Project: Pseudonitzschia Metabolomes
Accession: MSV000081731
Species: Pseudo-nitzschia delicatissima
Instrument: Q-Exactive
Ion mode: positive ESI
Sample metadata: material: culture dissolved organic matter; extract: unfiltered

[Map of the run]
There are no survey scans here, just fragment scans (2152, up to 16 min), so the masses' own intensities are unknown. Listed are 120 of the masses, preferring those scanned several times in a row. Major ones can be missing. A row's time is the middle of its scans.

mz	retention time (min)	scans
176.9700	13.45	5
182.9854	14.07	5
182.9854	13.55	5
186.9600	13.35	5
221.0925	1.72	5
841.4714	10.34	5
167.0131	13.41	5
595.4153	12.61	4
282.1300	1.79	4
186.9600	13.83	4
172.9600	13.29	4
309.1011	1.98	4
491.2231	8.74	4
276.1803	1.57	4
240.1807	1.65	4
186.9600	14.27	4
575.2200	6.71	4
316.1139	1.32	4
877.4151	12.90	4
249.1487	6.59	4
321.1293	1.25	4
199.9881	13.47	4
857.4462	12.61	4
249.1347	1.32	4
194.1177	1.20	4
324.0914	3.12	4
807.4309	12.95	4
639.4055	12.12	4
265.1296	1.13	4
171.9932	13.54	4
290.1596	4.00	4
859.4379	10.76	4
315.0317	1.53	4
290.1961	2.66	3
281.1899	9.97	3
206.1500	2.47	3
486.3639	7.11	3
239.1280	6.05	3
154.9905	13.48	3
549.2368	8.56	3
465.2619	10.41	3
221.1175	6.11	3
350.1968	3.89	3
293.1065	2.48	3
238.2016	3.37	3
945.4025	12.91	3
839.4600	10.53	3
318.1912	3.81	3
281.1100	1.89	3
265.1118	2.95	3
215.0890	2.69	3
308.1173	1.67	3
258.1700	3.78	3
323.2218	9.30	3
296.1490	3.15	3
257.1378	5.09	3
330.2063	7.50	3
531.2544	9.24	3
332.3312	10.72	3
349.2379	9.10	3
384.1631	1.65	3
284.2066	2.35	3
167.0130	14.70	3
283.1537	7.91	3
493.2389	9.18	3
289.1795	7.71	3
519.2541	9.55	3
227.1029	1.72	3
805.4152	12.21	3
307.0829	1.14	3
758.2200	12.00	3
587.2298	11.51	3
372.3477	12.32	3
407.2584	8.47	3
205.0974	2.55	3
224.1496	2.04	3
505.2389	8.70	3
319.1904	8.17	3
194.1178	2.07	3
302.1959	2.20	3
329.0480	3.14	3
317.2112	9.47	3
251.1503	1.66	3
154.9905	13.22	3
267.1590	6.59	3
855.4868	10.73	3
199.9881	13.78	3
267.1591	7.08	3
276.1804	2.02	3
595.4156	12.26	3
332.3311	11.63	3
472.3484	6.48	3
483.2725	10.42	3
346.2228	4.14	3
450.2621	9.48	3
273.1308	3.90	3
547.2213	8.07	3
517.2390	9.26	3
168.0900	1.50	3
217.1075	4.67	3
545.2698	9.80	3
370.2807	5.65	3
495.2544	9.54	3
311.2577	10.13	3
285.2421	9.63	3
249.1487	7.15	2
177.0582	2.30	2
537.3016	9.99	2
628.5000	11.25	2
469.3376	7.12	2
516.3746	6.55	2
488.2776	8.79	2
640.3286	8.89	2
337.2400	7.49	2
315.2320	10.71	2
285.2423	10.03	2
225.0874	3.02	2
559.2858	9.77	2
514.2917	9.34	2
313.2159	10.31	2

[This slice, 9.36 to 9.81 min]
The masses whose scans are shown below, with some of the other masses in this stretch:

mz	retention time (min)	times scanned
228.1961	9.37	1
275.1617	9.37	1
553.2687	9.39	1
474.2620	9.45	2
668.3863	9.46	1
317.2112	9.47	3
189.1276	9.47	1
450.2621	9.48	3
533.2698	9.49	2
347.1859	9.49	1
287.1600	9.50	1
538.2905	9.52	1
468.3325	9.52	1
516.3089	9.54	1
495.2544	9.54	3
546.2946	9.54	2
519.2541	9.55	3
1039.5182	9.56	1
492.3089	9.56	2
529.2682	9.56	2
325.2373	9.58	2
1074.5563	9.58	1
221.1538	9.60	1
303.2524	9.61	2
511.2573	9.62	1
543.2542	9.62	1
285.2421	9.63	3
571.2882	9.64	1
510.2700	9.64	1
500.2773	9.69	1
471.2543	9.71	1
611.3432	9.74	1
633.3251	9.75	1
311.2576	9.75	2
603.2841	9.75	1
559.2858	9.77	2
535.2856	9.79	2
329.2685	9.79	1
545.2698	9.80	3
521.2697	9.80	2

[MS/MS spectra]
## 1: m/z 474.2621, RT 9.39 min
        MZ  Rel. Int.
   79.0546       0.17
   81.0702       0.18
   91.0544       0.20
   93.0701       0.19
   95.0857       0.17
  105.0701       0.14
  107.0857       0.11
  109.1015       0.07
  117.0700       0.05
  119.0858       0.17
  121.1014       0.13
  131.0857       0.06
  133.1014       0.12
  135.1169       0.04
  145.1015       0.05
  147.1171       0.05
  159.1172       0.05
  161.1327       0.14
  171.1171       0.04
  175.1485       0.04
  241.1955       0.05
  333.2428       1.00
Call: Fragments are those of a lysophosphatidylethanolamine. Mass fits LPE 18:4, C23H40NO7P, as [M+H]+.
Annotated peaks: 333.2428 = C21H33O3+ | 241.1955 = C18H25+ | 175.1485 = C13H19+ | 171.1171 = C13H15+ | 161.1327 = C12H17+ | 159.1172 = C12H15+ | 147.1171 = C11H15+ | 145.1015 = C11H13+ | 135.1169 = C10H15+ | 133.1014 = C10H13+ | 131.0857 = C10H11+ | 121.1014 = C9H13+ | 119.0858 = C9H11+ | 117.0700 = C9H9+ | 109.1015 = C8H13+ | 107.0857 = C8H11+ | 105.0701 = C8H9+ | 95.0857 = C7H11+ | 93.0701 = C7H9+ | 91.0544 = C7H7+ | 81.0702 = C6H9+ | 79.0546 = C6H7+

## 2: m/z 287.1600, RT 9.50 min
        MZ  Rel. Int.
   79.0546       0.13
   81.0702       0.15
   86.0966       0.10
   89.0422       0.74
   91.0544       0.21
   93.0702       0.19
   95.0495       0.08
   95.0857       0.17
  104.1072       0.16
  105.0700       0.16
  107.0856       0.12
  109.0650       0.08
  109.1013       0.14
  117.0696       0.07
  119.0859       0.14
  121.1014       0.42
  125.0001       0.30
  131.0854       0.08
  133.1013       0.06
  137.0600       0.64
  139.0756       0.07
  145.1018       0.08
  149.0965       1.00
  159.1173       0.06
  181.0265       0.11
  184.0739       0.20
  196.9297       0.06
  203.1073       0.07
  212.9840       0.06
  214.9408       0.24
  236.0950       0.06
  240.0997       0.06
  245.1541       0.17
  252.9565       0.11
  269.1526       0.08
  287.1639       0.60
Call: Small ions: 159.1173 C12H15+, 149.0965 C10H13O+, 145.1018 C11H13+, 133.1013 C10H13+, 131.0854 C10H11+, 121.1014 C9H13+, 119.0859 C9H11+, 117.0696 C9H9+, 109.1013 C8H13+, 109.0650 C7H9O+, 107.0856 C8H11+, 105.0700 C8H9+, 104.1072 C5H14NO+, 95.0857 C7H11+, 95.0495 C6H7O+, 93.0702 C7H9+, 91.0544 C7H7+, 86.0966 C5H12N+, 81.0702 C6H9+, 79.0546 C6H7+. Often a marker: 104.1072 (choline), 91.0544 (benzyl or tropylium); isomers are possible.

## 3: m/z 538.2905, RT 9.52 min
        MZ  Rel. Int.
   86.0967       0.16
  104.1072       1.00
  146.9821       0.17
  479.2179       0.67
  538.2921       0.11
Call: A weak lead: LPC 18:4, C26H46NO7P, [M+Na]+. (p = 0.59).
Annotated peaks: 538.2921 = C26H46NNaO7P+ precursor | 479.2179 = C23H37NaO7P+ loss of C3H9N | 146.9821 = C2H5NaO4P+ | 104.1072 = C5H14NO+ | 86.0967 = C5H12N+

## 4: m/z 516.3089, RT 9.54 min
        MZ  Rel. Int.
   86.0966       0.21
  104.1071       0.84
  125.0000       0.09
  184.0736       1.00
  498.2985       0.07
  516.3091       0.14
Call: Appears at about the same time as scan 3, and together they fit one molecule, C26H46NO7P, as [M+Na]+ there and [M+H]+ here. [M+H]+ of LPC 18:4, C26H46NO7P (rule-based lipid annotation).
Annotated peaks: 516.3091 = C26H47NO7P+ precursor | 498.2985 = C26H45NO6P+ loss of H2O | 184.0736 = C5H15NO4P+ | 125.0000 = C2H6O4P+ | 104.1071 = C5H14NO+ | 86.0966 = C5H12N+

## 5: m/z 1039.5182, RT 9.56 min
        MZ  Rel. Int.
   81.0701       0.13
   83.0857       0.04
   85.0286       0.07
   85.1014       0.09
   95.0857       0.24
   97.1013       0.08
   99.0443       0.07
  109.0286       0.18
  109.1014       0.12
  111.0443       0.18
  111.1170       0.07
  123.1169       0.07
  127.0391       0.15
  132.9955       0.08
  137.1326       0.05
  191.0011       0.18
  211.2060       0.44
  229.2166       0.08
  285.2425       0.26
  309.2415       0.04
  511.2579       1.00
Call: Small ions: 127.0391 C6H7O3+, 123.1169 C9H15+, 111.1170 C8H15+, 111.0443 C6H7O2+, 109.1014 C8H13+, 109.0286 C6H5O2+, 99.0443 C5H7O2+, 97.1013 C7H13+, 95.0857 C7H11+, 85.1014 C6H13+, 85.0286 C4H5O2+, 81.0701 C6H9+.

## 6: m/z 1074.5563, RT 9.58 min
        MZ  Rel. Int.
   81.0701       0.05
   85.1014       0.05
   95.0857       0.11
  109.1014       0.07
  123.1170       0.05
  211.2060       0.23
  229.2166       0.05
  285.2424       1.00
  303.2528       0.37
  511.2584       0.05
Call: Likely the lipid SQMG 14:0 (C23H44O11S, [2M+NH4]+). This ion alone may not settle the call. (p = 0.77).
Annotated peaks: 511.2584 = C23H43O10S+ | 303.2528 = C17H35O4+ | 285.2424 = C17H33O3+ | 229.2166 = C14H29O2+ | 211.2060 = C14H27O+ | 123.1170 = C9H15+ | 109.1014 = C8H13+ | 95.0857 = C7H11+ | 85.1014 = C6H13+ | 81.0701 = C6H9+

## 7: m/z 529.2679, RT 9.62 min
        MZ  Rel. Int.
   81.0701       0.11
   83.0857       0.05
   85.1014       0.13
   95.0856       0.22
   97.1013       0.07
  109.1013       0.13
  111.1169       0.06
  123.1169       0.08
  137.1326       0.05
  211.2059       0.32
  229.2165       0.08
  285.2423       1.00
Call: Appears at about the same time as scan 6, and the two masses fit one molecule, C23H44O11S, as [2M+NH4]+ there and [M+H]+ here. Likely the lipid SQMG 14:0 (C23H44O11S, [M+H]+). (p = 0.83).
Annotated peaks: 285.2423 = C17H33O3+ | 229.2165 = C14H29O2+ | 211.2059 = C14H27O+ | 137.1326 = C10H17+ | 123.1169 = C9H15+ | 111.1169 = C8H15+ | 109.1013 = C8H13+ | 97.1013 = C7H13+ | 95.0856 = C7H11+ | 85.1014 = C6H13+ | 83.0857 = C6H11+ | 81.0701 = C6H9+

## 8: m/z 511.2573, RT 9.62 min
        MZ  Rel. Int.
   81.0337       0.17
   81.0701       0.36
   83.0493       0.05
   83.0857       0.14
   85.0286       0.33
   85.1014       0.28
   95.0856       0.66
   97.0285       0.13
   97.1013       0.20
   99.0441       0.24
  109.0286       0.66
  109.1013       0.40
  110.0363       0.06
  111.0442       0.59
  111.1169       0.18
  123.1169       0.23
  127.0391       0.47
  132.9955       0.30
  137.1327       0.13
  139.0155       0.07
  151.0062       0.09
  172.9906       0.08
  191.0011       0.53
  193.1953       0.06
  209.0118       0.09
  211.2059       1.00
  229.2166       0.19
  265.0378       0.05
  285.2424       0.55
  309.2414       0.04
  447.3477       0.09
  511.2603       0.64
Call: Appears at about the same time as scan 6, and together they fit one molecule, C23H44O11S, as [2M+NH4]+ there and [M+H-H2O]+ here. Likely the lipid SQMG 14:0 (C23H44O11S, [M+H-H2O]+). This scan alone may not settle the call. (p = 0.71).
Annotated peaks: 511.2603 = C23H43O10S+ precursor | 285.2424 = C17H33O3+ | 265.0378 = C9H13O7S+ | 229.2166 = C14H29O2+ | 211.2059 = C14H27O+ | 209.0118 = C6H9O6S+ | 193.1953 = C14H25+ | 191.0011 = C6H7O5S+ | 172.9906 = C6H5O4S+ | 151.0062 = C4H7O4S+ | 137.1327 = C10H17+ | 132.9955 = C4H5O3S+ | 127.0391 = C6H7O3+ | 123.1169 = C9H15+ | 111.1169 = C8H15+ | 111.0442 = C6H7O2+ | 109.1013 = C8H13+ | 109.0286 = C6H5O2+ | 99.0441 = C5H7O2+ | 97.1013 = C7H13+ | 97.0285 = C5H5O2+ | 95.0856 = C7H11+ | 85.1014 = C6H13+ | 85.0286 = C4H5O2+ | 83.0857 = C6H11+ | 83.0493 = C5H7O+ | 81.0701 = C6H9+ | 81.0337 = C5H5O+

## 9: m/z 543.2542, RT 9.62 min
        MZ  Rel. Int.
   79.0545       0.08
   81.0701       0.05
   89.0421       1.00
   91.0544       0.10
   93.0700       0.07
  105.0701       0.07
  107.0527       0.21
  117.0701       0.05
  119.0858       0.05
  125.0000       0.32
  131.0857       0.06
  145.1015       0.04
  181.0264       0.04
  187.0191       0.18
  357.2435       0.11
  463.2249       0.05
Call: Small ions: 131.0857 C10H11+, 105.0701 C8H9+, 93.0700 C7H9+, 91.0544 C7H7+, 81.0701 C6H9+, 79.0545 C6H7+. Formula candidates: C27H44O7PS+, score 0.09.

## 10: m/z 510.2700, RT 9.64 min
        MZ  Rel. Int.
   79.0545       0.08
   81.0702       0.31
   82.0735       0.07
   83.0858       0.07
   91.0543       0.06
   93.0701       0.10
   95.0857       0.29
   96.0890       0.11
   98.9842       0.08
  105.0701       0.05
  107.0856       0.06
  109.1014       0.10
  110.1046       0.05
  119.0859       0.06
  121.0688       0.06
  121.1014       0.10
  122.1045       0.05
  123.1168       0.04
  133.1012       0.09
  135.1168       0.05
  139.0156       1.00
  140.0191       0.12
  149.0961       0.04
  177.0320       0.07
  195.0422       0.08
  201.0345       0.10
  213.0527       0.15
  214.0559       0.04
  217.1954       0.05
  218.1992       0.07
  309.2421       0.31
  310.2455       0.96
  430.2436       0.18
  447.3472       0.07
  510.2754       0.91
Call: Small ions: 133.1012 C10H13+, 121.1014 C9H13+, 119.0859 C9H11+, 109.1014 C8H13+, 107.0856 C8H11+, 105.0701 C8H9+, 95.0857 C7H11+, 93.0701 C7H9+, 91.0543 C7H7+, 83.0858 C6H11+, 81.0702 C6H9+, 79.0545 C6H7+.

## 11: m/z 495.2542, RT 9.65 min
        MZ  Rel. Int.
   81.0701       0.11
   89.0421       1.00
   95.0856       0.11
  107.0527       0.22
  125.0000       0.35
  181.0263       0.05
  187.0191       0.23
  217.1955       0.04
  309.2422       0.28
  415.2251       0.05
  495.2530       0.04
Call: Small ions: 95.0856 C7H11+, 81.0701 C6H9+. Formula candidates: C28H40NaO4S+, score 0.08.

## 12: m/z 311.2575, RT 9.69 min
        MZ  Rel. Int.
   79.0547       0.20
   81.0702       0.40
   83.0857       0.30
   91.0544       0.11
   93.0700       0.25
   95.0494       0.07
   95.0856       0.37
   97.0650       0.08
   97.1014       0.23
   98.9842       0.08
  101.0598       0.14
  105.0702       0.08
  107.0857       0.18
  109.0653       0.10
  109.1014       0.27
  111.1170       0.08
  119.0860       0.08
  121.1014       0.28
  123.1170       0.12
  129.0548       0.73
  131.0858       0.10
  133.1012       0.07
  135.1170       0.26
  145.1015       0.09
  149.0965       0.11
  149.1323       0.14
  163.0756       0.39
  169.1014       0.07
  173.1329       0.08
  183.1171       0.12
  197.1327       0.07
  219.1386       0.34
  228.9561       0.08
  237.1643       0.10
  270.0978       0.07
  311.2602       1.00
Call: Best ion formula, uncertain: C19H35O3+. (p = 0.64).
Annotated peaks: 311.2602 = C19H35O3+ precursor | 149.1323 = C11H17+ | 149.0965 = C10H13O+ | 145.1015 = C11H13+ | 135.1170 = C10H15+ | 133.1012 = C10H13+ | 131.0858 = C10H11+ | 129.0548 = C6H9O3+ | 123.1170 = C9H15+ | 121.1014 = C9H13+ | 119.0860 = C9H11+ | 111.1170 = C8H15+ | 109.1014 = C8H13+ | 109.0653 = C7H9O+ | 107.0857 = C8H11+ | 105.0702 = C8H9+ | 101.0598 = C5H9O2+ | 97.1014 = C7H13+ | 97.0650 = C6H9O+ | 95.0856 = C7H11+ | 95.0494 = C6H7O+ | 93.0700 = C7H9+ | 91.0544 = C7H7+ | 83.0857 = C6H11+ | 81.0702 = C6H9+ | 79.0547 = C6H7+

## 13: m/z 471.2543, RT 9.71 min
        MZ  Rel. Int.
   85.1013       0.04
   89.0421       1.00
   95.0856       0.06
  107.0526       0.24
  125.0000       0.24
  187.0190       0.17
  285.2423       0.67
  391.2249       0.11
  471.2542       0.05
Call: Best ion formula, uncertain: C21H44O7PS+. (p = 0.54).
Annotated peaks: 471.2542 = C21H44O7PS+ precursor | 391.2249 = C19H36O6P+ | 285.2423 = C17H33O3+ | 125.0000 = C2H6O4P+ | 107.0526 = C4H11OS+ | 95.0856 = C7H11+ | 89.0421 = C4H9S+ | 85.1013 = C6H13+

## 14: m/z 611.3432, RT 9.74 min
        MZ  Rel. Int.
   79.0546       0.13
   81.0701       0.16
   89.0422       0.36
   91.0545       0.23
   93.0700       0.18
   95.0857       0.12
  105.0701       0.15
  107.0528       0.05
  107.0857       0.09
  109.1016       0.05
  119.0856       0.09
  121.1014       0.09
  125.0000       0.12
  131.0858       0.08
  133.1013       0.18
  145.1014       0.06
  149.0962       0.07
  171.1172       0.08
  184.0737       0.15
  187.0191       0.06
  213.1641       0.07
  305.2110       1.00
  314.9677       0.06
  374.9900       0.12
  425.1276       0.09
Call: Small ions: 171.1172 C13H15+, 149.0962 C10H13O+, 145.1014 C11H13+, 133.1013 C10H13+, 131.0858 C10H11+, 121.1014 C9H13+, 119.0856 C9H11+, 107.0857 C8H11+, 105.0701 C8H9+, 95.0857 C7H11+, 93.0700 C7H9+, 91.0545 C7H7+, 81.0701 C6H9+, 79.0546 C6H7+. Often a marker: 91.0545 (benzyl or tropylium); isomers are possible.

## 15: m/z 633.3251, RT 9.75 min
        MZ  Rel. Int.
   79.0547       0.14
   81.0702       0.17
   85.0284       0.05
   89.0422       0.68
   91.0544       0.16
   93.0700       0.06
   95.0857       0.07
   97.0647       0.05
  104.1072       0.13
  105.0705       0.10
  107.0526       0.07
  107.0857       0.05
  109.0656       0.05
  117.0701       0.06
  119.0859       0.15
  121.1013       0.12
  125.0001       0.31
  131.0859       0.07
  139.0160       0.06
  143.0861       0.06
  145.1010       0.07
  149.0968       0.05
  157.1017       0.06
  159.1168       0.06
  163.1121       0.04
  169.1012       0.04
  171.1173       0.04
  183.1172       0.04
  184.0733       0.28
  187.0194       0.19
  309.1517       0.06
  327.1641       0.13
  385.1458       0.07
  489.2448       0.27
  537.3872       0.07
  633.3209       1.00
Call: Small ions: 171.1173 C13H15+, 169.1012 C13H13+, 163.1121 C11H15O+, 159.1168 C12H15+, 157.1017 C12H13+, 149.0968 C10H13O+, 145.1010 C11H13+, 143.0861 C11H11+, 131.0859 C10H11+, 121.1013 C9H13+, 119.0859 C9H11+, 117.0701 C9H9+, 109.0656 C7H9O+, 107.0857 C8H11+, 105.0705 C8H9+, 104.1072 C5H14NO+, 97.0647 C6H9O+, 95.0857 C7H11+, 93.0700 C7H9+, 91.0544 C7H7+, 85.0284 C4H5O2+, 81.0702 C6H9+, 79.0547 C6H7+. Often a marker: 104.1072 (choline), 91.0544 (benzyl or tropylium); isomers are possible.

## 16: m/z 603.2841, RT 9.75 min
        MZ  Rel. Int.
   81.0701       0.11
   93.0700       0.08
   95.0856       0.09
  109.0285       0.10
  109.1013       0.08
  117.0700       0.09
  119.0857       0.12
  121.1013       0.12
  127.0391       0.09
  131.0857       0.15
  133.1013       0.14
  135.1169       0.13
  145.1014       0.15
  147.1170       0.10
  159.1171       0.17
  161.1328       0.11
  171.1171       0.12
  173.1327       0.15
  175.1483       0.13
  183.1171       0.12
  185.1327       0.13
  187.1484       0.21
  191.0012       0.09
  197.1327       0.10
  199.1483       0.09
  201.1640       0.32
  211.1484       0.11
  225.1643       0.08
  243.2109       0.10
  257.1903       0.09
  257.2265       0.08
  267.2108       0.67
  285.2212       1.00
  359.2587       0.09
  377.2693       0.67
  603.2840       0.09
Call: A weak lead: SQMG 20:5, C29H46O11S, [M+H]+. (p = 0.71).
Annotated peaks: 603.2840 = C29H47O11S+ precursor | 377.2693 = C23H37O4+ | 359.2587 = C23H35O3+ | 285.2212 = C20H29O+ | 267.2108 = C20H27+ | 257.2265 = C19H29+ | 257.1903 = C18H25O+ | 243.2109 = C18H27+ | 225.1643 = C17H21+ | 211.1484 = C16H19+ | 201.1640 = C15H21+ | 199.1483 = C15H19+ | 197.1327 = C15H17+ | 191.0012 = C6H7O5S+ | 187.1484 = C14H19+ | 185.1327 = C14H17+ | 183.1171 = C14H15+ | 175.1483 = C13H19+ | 173.1327 = C13H17+ | 171.1171 = C13H15+ | 161.1328 = C12H17+ | 159.1171 = C12H15+ | 147.1170 = C11H15+ | 145.1014 = C11H13+ | 135.1169 = C10H15+ | 133.1013 = C10H13+ | 131.0857 = C10H11+ | 127.0391 = C6H7O3+ | 121.1013 = C9H13+ | 119.0857 = C9H11+ | 117.0700 = C9H9+ | 109.1013 = C8H13+ | 109.0285 = C6H5O2+ | 95.0856 = C7H11+ | 93.0700 = C7H9+ | 81.0701 = C6H9+

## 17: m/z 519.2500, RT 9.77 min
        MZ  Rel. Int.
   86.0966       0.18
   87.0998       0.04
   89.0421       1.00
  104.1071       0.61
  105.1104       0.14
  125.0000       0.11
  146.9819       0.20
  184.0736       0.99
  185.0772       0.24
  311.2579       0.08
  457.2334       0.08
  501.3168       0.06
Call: Small ions: 104.1071 C5H14NO+, 86.0966 C5H12N+. Often a marker: 104.1071 (choline); isomers are possible.

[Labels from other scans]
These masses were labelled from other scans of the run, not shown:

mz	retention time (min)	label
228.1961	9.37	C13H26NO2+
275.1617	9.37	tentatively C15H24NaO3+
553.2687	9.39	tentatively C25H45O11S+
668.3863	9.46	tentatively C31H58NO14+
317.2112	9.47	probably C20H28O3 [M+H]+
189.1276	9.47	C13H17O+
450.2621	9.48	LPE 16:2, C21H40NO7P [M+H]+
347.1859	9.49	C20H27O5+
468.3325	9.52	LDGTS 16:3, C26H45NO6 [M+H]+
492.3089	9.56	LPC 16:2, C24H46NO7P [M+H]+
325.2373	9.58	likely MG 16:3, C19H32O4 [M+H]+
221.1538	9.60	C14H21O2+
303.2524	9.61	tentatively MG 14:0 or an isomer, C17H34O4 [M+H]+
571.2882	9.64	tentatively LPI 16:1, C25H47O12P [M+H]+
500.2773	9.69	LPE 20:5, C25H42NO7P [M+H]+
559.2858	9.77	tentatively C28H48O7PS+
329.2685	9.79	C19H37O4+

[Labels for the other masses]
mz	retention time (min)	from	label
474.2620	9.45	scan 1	LPE 18:4, C23H40NO7P [M+H]+
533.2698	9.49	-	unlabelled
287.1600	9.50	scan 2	unlabelled
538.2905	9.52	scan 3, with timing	probably [M+Na]+ of the molecule that gives 516.3089 (LPC 18:4)
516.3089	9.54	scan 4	LPC 18:4, C26H46NO7P [M+H]+
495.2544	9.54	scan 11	unlabelled
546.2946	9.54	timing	probably [M+NH4]+ of the molecule that gives 529.2682 (likely SQMG 14:0)
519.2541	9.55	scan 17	unlabelled
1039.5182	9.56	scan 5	unlabelled
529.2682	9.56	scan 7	likely SQMG 14:0, C23H44O11S [M+H]+
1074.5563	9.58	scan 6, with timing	probably [2M+NH4]+ of the molecule that gives 529.2682 (likely SQMG 14:0)
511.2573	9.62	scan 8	likely SQMG 14:0, C23H44O11S [M+H-H2O]+
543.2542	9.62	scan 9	unlabelled
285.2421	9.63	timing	probably [M+H-H2O]+ of the molecule that gives 303.2524 (tentatively MG 14:0 or an isomer)
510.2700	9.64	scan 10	unlabelled
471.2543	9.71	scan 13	tentatively C21H44O7PS+
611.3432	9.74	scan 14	unlabelled
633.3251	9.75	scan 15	unlabelled
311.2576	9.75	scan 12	tentatively C19H35O3+
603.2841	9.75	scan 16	tentatively SQMG 20:5, C29H46O11S [M+H]+
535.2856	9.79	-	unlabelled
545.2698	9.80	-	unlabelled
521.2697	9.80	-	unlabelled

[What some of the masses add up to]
- At 9.54 min, 2 masses probably come from one molecule, LPC 18:4 (C26H46NO7P): 516.3089 [M+H]+ and 538.2905 [M+Na]+.
- At 9.56 min, 3 masses probably come from one molecule, likely SQMG 14:0 (C23H44O11S): 529.2682 [M+H]+, 546.2946 [M+NH4]+ and 1074.5563 [2M+NH4]+.
- At 9.61 min, 2 masses probably come from one molecule, tentatively MG 14:0 or an isomer (C17H34O4): 303.2524 [M+H]+ and 285.2421 [M+H-H2O]+.